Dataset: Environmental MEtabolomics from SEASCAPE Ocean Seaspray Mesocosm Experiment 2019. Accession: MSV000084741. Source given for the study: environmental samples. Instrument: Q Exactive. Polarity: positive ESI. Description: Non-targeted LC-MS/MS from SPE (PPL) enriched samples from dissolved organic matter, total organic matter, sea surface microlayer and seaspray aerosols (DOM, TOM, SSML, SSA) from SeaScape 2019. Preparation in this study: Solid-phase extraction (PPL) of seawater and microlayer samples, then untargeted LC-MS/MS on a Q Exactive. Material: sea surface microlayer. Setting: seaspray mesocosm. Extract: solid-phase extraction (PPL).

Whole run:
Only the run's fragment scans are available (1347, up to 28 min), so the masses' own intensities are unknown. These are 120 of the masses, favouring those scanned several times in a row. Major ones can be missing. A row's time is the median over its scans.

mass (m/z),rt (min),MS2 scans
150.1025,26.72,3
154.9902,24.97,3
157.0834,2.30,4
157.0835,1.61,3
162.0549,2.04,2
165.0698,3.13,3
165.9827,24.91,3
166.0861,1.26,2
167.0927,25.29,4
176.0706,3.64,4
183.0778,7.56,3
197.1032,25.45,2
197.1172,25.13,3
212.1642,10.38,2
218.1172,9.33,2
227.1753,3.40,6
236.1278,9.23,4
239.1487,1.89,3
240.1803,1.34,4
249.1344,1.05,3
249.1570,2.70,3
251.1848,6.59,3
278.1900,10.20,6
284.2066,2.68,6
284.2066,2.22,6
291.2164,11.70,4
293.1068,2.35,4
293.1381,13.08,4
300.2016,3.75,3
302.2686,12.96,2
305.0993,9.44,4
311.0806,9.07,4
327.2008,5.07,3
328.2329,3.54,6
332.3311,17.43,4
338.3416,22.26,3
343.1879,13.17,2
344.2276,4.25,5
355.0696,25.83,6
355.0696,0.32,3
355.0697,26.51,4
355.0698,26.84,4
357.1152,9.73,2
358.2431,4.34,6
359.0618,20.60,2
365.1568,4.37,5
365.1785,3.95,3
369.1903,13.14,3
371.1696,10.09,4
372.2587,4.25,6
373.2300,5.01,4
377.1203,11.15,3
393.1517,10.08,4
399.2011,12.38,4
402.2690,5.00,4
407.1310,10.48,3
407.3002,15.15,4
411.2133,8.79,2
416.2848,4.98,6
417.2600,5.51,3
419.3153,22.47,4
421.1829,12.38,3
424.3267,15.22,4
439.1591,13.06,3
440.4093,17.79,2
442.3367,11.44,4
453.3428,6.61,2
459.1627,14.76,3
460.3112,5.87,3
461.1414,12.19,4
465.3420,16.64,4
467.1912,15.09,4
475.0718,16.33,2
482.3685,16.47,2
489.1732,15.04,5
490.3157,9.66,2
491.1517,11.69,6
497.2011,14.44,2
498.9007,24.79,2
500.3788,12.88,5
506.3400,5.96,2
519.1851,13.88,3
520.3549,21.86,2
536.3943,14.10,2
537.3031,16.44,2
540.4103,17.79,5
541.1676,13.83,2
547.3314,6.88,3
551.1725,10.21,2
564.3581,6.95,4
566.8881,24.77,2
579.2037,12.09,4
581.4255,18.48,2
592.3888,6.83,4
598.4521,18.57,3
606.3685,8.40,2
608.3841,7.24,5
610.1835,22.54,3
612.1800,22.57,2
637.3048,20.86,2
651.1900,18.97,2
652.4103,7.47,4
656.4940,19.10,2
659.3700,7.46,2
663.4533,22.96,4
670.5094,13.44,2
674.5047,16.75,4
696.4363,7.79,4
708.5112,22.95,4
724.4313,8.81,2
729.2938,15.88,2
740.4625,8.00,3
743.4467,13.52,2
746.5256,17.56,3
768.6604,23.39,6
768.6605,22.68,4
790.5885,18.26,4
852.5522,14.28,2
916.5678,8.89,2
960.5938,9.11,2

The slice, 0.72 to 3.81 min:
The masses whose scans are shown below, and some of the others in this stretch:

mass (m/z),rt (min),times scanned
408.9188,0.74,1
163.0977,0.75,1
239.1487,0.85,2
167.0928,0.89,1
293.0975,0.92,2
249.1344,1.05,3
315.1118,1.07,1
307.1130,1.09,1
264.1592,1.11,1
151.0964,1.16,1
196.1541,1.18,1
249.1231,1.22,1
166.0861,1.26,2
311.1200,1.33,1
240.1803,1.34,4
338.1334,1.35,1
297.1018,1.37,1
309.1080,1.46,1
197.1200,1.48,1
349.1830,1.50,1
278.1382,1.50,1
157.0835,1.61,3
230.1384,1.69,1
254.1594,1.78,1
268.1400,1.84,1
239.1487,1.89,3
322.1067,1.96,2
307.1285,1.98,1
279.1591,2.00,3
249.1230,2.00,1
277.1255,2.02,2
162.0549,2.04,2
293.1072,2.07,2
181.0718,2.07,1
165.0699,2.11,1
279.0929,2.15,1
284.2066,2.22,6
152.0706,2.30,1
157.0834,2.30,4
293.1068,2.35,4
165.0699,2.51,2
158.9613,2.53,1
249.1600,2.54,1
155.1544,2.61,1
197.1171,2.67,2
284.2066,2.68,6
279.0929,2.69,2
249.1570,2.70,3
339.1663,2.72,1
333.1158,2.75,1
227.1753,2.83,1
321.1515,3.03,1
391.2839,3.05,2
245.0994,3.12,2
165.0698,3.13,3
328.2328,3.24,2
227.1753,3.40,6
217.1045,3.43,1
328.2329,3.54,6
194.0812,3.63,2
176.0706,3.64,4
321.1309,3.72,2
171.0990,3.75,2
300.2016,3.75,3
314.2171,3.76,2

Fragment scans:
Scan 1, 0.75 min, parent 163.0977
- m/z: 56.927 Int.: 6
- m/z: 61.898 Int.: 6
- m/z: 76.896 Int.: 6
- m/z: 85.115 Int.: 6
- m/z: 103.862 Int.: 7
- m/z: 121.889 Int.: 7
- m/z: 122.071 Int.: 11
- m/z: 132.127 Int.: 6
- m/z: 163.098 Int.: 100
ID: The ion is C8H11N4+. A better scan would help confirm this.

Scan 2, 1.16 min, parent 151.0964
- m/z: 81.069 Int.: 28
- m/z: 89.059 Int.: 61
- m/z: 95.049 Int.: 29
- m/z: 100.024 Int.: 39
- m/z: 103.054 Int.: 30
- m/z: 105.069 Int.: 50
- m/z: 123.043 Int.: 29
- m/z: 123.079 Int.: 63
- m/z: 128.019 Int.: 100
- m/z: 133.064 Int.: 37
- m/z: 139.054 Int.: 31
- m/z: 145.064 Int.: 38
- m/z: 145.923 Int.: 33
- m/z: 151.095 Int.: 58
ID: Likely formula C6H14O4 ([M+H]+, ion C6H15O4+).

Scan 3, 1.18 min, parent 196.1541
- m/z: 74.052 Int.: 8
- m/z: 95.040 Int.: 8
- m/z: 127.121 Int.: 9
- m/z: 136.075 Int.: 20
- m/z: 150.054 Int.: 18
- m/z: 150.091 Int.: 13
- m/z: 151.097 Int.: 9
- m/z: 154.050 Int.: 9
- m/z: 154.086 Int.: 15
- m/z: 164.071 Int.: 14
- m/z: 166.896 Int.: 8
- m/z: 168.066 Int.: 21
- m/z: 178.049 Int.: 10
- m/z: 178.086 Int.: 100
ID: No annotation.

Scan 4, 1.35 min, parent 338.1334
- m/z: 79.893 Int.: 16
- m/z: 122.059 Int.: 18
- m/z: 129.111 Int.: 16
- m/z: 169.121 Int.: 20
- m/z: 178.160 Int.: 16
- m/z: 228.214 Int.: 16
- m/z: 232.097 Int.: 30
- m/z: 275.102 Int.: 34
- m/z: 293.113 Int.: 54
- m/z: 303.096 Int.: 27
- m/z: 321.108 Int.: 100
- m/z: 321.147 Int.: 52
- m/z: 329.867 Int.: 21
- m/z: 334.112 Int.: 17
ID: Neutral losses: H2O + NH3 to 303.096.

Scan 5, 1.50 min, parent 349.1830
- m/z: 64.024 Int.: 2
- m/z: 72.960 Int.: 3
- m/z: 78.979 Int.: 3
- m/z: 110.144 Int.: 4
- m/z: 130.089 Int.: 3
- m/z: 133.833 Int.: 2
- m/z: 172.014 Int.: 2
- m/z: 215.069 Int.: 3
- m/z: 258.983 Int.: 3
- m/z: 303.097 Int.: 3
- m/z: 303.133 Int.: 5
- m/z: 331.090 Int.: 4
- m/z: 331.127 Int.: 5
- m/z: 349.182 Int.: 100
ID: The ion is C14H30NaO8+. This ion alone may not settle the call.

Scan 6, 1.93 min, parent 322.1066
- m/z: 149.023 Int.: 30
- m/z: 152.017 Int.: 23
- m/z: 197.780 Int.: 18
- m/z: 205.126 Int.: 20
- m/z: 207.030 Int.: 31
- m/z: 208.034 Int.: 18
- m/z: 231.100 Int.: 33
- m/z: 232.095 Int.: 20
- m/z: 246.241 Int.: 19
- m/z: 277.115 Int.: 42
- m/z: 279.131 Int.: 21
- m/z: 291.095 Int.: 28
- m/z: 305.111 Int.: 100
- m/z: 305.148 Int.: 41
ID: Probably not a sample metabolite as such: iron adduct ion, FeC12H26O6+. A better scan would help confirm this. Estimated probability 0.94.

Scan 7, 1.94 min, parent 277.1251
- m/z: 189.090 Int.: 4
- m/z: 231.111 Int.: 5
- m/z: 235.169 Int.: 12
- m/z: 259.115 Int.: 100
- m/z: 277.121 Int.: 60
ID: Formula candidates: C16H21O2S+, score 0.53. If right, neutral C16H20O2S, [M+H]+. Under C16H21O2S+: fragment formulas: 259.115 C16H19OS+, 189.090 C12H13O2+. Neutral losses: H2O to 259.115.

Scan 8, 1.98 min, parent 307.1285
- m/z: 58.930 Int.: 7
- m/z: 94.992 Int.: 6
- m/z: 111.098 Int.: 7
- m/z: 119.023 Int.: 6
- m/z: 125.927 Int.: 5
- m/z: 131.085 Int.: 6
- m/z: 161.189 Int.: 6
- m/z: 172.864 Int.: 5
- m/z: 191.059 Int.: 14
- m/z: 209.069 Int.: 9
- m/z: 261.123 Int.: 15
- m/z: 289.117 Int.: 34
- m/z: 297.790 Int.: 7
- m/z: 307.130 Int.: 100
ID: Likely formula C15H18N2O5 ([M+H]+, ion C15H19N2O5+).

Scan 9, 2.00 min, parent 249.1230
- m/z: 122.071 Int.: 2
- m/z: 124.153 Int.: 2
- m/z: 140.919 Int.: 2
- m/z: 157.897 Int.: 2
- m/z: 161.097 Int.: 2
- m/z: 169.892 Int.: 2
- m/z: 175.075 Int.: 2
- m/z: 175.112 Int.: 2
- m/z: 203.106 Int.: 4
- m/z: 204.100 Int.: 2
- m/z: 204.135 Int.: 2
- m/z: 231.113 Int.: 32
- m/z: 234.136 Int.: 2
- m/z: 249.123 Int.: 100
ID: Likely formula C13H16N2O3 ([M+H]+, ion C13H17N2O3+). Estimated probability 0.74.
Annotated peaks: 161.097 C11H13O+ (loss of C2H4N2O2) | 175.075 C11H11O2+ (loss of C2H6N2O) | 175.112 C12H15O+ (loss of CH2N2O2) | 231.113 C13H15N2O2+ (loss of H2O) | 249.123 C13H17N2O3+ precursor

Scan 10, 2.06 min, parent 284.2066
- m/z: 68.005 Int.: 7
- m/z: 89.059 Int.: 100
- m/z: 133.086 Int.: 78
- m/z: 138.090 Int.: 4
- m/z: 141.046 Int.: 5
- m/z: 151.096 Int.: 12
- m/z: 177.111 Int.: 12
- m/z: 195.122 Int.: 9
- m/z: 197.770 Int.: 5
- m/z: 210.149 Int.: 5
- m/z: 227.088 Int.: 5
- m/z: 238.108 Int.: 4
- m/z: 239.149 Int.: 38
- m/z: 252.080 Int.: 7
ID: [M+NH4]+ of C12H26O6; best candidate, uncertain: 3,6,9,12,15-Pentaoxaheptadecan-1-ol, CCOCCOCCOCCOCCOCCO. Estimated probability 0.53. Class: Organooxygen compounds.
Annotated peaks: 89.059 C4H9O2+ | 133.086 C6H13O3+ | 151.096 C6H15O4+ | 195.122 C8H19O5+ (loss of C4H11NO) | 239.149 C10H23O6+ (loss of C2H7N)
Possible structures for C12H26O6 [M+NH4]+ (probability): 3,6,9,12,15-Pentaoxaheptadecan-1-ol, CCOCCOCCOCCOCCOCCO 0.53 | not listed 0.47

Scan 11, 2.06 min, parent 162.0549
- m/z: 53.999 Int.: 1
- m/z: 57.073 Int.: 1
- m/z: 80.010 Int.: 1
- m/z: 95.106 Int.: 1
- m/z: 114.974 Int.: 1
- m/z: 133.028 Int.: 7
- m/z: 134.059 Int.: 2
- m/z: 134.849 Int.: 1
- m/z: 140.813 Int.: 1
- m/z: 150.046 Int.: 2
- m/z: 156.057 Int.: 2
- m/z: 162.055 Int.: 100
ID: Likely formula C9H7NO2 ([M+H]+, ion C9H8NO2+). Estimated probability 0.88.
Annotated peaks: 133.028 C8H5O2+ (loss of CH3N) | 134.059 C8H8NO+ (loss of CO) | 162.055 C9H8NO2+ precursor
Possible structures for C9H7NO2 [M+H]+ (probability): 3-(2H-pyran-2-yl)pyrrol-2-one, O=C1N=CC=C1C1C=CC=CO1 0.20 | 3-prop-2-ynyl-3-azabicyclo[3.2.0]hept-6-ene-2,4-dione, C#CCN1C(=O)C2C=CC2C1=O 0.05 | 1,5-dihydroisoquinoline-4,6-dione, O=C1C=CC2=C(C1)C(=O)C=NC2 0.04 | 7-Methylisatin, Cc1cccc2c1NC(=O)C2=O 0.03 | not listed 0.68

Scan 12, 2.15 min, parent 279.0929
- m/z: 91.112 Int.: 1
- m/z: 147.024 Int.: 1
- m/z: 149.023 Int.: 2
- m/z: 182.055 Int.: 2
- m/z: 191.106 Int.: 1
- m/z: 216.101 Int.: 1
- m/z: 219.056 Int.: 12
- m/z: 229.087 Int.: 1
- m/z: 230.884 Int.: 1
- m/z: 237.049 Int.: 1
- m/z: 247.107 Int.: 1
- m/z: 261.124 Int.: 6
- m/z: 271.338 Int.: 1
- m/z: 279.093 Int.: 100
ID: Best ion formula, uncertain: C18H16OP+. A better scan would help confirm this.

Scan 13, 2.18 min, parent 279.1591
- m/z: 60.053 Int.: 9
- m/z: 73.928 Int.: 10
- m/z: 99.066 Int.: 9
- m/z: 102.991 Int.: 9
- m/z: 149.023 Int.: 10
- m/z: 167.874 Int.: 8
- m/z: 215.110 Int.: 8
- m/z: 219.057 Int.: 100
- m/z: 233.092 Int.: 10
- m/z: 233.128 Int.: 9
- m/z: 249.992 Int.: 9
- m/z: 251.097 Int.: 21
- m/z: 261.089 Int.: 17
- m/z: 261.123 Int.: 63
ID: Best ion formula, uncertain: C16H23O4+. A better scan would help confirm this.

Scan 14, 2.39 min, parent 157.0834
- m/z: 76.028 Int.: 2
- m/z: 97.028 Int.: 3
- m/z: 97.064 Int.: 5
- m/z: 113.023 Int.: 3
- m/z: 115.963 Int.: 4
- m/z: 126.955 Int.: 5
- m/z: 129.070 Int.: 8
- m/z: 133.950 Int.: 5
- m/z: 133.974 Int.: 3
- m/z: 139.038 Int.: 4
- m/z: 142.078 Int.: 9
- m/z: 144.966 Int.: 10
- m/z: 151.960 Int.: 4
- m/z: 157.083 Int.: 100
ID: Fragments with one fitting formula: 113.023 C5H5O3+, 97.064 C6H9O+, 97.028 C5H5O2+.

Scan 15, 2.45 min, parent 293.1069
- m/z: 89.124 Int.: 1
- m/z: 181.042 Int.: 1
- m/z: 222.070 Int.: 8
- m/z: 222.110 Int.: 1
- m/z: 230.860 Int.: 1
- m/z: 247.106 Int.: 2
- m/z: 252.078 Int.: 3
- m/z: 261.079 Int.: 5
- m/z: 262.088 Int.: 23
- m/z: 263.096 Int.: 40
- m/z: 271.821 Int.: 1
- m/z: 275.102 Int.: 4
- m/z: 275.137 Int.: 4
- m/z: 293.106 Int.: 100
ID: Formula candidates: C13H17N4O2S+, score 0.21. Neutral losses: CH2O to 263.096.

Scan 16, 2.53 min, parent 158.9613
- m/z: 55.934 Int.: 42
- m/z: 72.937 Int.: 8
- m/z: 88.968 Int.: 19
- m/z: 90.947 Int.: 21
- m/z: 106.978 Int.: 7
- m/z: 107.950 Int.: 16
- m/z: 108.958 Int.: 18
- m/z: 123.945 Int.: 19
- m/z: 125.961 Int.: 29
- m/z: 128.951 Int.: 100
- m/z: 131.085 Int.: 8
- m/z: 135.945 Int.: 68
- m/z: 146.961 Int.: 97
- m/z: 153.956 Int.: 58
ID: Reads as salt cluster ion. Estimated probability 0.80.

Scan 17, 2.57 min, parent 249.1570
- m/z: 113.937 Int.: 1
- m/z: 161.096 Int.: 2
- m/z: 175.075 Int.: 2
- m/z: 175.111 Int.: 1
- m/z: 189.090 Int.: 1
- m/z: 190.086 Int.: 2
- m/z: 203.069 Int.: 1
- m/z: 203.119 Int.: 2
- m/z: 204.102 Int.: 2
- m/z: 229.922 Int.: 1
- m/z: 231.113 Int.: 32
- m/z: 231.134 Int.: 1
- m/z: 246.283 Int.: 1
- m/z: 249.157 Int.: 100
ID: The ion is C12H22N2NaO2+. This ion alone may not settle the call.

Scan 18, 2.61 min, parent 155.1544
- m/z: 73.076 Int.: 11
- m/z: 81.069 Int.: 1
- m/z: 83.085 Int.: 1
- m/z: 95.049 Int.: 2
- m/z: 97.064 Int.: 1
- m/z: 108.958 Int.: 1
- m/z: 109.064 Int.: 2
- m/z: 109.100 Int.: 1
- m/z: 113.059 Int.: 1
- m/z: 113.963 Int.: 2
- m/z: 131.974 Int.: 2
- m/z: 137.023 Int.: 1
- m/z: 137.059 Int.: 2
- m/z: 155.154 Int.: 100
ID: Likely formula C9H18N2 ([M+H]+, ion C9H19N2+). Estimated probability 0.72.
Annotated peaks: 73.076 C3H9N2+ (loss of C6H10) | 81.069 C6H9+ (loss of C3H10N2) | 83.085 C6H11+ (loss of C3H8N2) | 109.100 C8H13+ (loss of CH6N2) | 155.154 C9H19N2+ precursor

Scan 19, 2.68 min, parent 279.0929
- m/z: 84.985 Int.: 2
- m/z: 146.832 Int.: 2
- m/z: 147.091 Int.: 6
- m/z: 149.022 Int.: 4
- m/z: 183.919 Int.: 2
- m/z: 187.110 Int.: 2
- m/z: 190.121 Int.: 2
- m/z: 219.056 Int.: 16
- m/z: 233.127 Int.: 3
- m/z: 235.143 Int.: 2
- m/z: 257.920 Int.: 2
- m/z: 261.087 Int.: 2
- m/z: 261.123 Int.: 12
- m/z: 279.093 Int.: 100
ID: Best ion formula, uncertain: C18H16OP+. A better scan would help confirm this.

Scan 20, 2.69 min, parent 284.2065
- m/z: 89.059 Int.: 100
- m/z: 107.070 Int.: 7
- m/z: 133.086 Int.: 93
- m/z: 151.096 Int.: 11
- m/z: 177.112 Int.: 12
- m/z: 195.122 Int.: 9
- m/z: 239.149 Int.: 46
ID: [M+NH4]+ of C12H26O6; best candidate, uncertain: 3,6,9,12,15-Pentaoxaheptadecan-1-ol, CCOCCOCCOCCOCCOCCO. Estimated probability 0.54. Class: Organooxygen compounds.
Annotated peaks: 89.059 C4H9O2+ | 107.070 C4H11O3+ | 133.086 C6H13O3+ | 151.096 C6H15O4+ | 195.122 C8H19O5+ (loss of C4H11NO) | 239.149 C10H23O6+ (loss of C2H7N)
Possible structures for C12H26O6 [M+NH4]+ (probability): 3,6,9,12,15-Pentaoxaheptadecan-1-ol, CCOCCOCCOCCOCCOCCO 0.54 | not listed 0.46

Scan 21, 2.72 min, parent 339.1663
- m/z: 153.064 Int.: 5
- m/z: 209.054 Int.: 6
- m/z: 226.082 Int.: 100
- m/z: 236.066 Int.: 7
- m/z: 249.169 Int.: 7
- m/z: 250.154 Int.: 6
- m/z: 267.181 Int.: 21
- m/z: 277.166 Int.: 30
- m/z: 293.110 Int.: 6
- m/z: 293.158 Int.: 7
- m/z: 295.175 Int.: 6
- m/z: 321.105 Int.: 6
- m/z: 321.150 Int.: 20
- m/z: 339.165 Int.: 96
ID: Best ion formula, uncertain: C15H23N4O5+. This spectrum alone may not be enough to confirm it. Estimated probability 0.51.
Annotated peaks: 226.082 C9H12N3O4+ | 236.066 C10H10N3O4+ | 250.154 C13H20N3O2+ (loss of C2H3NO3) | 267.181 C13H23N4O2+ (loss of C2O3) | 277.166 C14H21N4O2+ (loss of CH2O3) | 295.175 C14H23N4O3+ (loss of CO2) | 339.165 C15H23N4O5+ precursor

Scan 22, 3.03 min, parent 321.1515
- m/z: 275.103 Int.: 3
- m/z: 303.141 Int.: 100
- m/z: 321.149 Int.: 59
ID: Formula candidates: C16H19F2N4O+, score 0.72; C18H25O3S+, score 0.24. If right, neutral C16H18F2N4O, [M+H]+. Neutral losses: H2O to 303.141.

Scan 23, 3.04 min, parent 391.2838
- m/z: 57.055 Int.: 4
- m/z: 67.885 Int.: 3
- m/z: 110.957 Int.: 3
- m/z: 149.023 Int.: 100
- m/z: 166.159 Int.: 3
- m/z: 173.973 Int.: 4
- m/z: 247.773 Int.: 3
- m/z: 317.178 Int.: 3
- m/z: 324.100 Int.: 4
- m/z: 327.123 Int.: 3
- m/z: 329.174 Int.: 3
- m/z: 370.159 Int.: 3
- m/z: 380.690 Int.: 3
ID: Likely formula C24H38O4 ([M+H]+, ion C24H39O4+). Estimated probability 0.86. Class: Benzene and substituted derivatives.
Annotated peaks: 149.023 C8H5O3+
Possible structures for C24H38O4 [M+H]+ (probability): Dioctyl Phthalate, CCCCCCCCOC(=O)c1ccccc1C(=O)OCCCCCCCC 0.07 | Diisooctyl phthalate, CC(C)CCCCCOC(=O)c1ccccc1C(=O)OCCCCCC(C)C 0.06 | not listed 0.87

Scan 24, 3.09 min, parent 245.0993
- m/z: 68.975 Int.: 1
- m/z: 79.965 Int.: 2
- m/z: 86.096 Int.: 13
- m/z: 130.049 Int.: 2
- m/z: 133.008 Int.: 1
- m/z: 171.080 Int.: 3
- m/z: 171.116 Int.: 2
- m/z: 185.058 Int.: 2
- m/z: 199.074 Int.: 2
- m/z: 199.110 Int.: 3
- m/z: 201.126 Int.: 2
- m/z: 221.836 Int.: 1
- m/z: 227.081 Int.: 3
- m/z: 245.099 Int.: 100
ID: Fragments with one fitting formula: 171.116 C13H15+, 86.096 C5H12N+. Possible markers: 86.096 (leucine or isoleucine immonium).

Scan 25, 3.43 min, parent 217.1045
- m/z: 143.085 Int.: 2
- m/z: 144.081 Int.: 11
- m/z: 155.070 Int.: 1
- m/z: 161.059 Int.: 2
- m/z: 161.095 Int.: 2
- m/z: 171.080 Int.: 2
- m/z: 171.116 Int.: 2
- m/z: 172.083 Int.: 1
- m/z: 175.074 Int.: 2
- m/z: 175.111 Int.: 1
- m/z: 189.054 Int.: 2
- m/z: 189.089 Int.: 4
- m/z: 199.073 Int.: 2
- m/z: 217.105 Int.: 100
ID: Neutral losses: CH3NO to 172.083. Fragments with one fitting formula: 143.085 C11H11+.

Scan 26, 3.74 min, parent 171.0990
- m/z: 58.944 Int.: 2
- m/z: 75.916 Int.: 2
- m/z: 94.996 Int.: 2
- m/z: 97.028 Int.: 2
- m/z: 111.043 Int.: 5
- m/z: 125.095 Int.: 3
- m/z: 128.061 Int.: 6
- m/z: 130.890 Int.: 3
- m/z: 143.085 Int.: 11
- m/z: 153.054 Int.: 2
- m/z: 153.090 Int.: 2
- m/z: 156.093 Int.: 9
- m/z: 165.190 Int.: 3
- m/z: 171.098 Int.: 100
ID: Fragments with one fitting formula: 97.028 C5H5O2+.

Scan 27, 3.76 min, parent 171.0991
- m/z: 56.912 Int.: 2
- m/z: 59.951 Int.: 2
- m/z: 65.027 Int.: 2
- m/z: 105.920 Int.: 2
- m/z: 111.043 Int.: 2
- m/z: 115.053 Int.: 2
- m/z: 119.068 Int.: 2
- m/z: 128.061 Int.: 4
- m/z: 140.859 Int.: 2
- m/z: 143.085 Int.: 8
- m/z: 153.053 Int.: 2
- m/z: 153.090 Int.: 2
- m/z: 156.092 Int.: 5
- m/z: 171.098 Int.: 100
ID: Neutral losses: H2O to 153.090.

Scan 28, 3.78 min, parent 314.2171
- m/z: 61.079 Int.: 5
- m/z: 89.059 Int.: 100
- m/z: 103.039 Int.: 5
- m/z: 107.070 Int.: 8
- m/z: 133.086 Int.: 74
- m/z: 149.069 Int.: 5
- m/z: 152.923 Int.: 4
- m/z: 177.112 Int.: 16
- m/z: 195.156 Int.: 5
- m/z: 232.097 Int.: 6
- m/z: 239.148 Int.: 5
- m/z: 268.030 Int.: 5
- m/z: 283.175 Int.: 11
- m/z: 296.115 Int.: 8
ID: Likely formula C13H28O7 ([M+NH4]+, ion C13H32NO7+). Estimated probability 0.82.
Annotated peaks: 89.059 C4H9O2+ | 103.039 C4H7O3+ | 107.070 C4H11O3+ | 133.086 C6H13O3+ | 239.148 C10H23O6+ (loss of C3H9NO) | 283.175 C12H27O7+ (loss of CH5N)
Possible structures for C13H28O7 [M+NH4]+ (probability): hexaethylene glycol monomethyl ether, COCCOCCOCCOCCOCCOCCO 0.46 | not listed 0.54

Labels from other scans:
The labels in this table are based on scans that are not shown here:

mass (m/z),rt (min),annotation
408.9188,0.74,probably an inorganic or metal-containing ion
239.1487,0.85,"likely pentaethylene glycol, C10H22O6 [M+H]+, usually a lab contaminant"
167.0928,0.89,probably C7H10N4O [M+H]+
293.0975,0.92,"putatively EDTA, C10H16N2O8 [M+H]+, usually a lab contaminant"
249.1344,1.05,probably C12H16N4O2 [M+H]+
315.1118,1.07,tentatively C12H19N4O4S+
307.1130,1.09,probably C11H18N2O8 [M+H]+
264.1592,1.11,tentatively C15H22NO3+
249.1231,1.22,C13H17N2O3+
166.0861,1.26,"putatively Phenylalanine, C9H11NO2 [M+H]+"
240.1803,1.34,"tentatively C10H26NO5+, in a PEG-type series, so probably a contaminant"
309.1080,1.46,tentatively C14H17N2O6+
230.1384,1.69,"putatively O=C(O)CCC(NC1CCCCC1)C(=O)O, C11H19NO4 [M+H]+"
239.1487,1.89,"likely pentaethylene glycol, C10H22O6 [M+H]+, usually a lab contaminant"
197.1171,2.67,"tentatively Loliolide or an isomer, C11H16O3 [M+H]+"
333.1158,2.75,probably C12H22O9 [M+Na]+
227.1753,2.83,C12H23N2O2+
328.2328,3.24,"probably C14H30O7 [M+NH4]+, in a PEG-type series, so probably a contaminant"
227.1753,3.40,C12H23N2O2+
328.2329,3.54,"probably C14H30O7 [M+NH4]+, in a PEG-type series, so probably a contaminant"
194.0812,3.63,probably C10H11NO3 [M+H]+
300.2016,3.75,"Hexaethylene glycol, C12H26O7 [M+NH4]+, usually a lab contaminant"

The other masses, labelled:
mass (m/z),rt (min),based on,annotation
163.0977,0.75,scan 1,probably C8H11N4+
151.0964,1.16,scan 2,probably C6H14O4 [M+H]+
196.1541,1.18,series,"likely a PEG-type polymer or detergent, in a series 44.026 Da apart in neutral mass"
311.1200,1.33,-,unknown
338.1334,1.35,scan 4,unknown
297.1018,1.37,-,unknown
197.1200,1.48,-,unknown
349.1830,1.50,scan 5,probably C14H30NaO8+
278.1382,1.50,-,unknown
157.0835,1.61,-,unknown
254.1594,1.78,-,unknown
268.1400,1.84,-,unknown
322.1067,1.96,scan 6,probably an iron adduct ion
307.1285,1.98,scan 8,probably C15H18N2O5 [M+H]+
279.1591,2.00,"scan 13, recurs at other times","tentatively C16H23O4+ (perhaps background, or a peak's tail)"
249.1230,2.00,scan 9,probably C13H16N2O3 [M+H]+
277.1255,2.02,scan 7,unknown
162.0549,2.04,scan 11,probably C9H7NO2 [M+H]+
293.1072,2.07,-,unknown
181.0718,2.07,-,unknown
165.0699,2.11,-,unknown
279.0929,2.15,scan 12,tentatively C18H16OP+
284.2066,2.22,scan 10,"tentatively 3,6,9,12,15-Pentaoxaheptadecan-1-ol, C12H26O6 [M+NH4]+, usually a lab contaminant"
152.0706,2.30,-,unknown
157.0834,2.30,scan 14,unknown
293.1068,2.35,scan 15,unknown
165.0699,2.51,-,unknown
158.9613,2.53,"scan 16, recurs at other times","probably a salt cluster ion (perhaps background, or a peak's tail)"
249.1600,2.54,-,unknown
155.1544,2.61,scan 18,probably C9H18N2 [M+H]+
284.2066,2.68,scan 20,"tentatively 3,6,9,12,15-Pentaoxaheptadecan-1-ol, C12H26O6 [M+NH4]+, usually a lab contaminant"
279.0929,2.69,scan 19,tentatively C18H16OP+
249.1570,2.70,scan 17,probably C12H22N2NaO2+
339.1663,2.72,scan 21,tentatively C15H23N4O5+
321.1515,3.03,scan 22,unknown
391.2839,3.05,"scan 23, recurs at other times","probably C24H38O4 [M+H]+ (perhaps background, or a peak's tail)"
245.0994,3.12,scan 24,unknown
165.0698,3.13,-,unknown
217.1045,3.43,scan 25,unknown
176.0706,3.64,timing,probably [M+H-H2O]+ of the molecule that gives 194.0812 (C10H11NO3)
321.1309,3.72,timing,"probably [M+K]+ of the molecule that gives 300.2016 (Hexaethylene glycol), usually a lab contaminant"
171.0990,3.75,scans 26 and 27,unknown
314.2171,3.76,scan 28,probably C13H28O7 [M+NH4]+

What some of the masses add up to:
- At 3.63 min, 2 masses probably come from one molecule, C10H11NO3: 194.0812 [M+H]+ and 176.0706 [M+H-H2O]+.
- At 3.75 min, 2 masses probably come from one molecule, Hexaethylene glycol (C12H26O7), usually a lab contaminant: 300.2016 [M+NH4]+ and 321.1309 [M+K]+.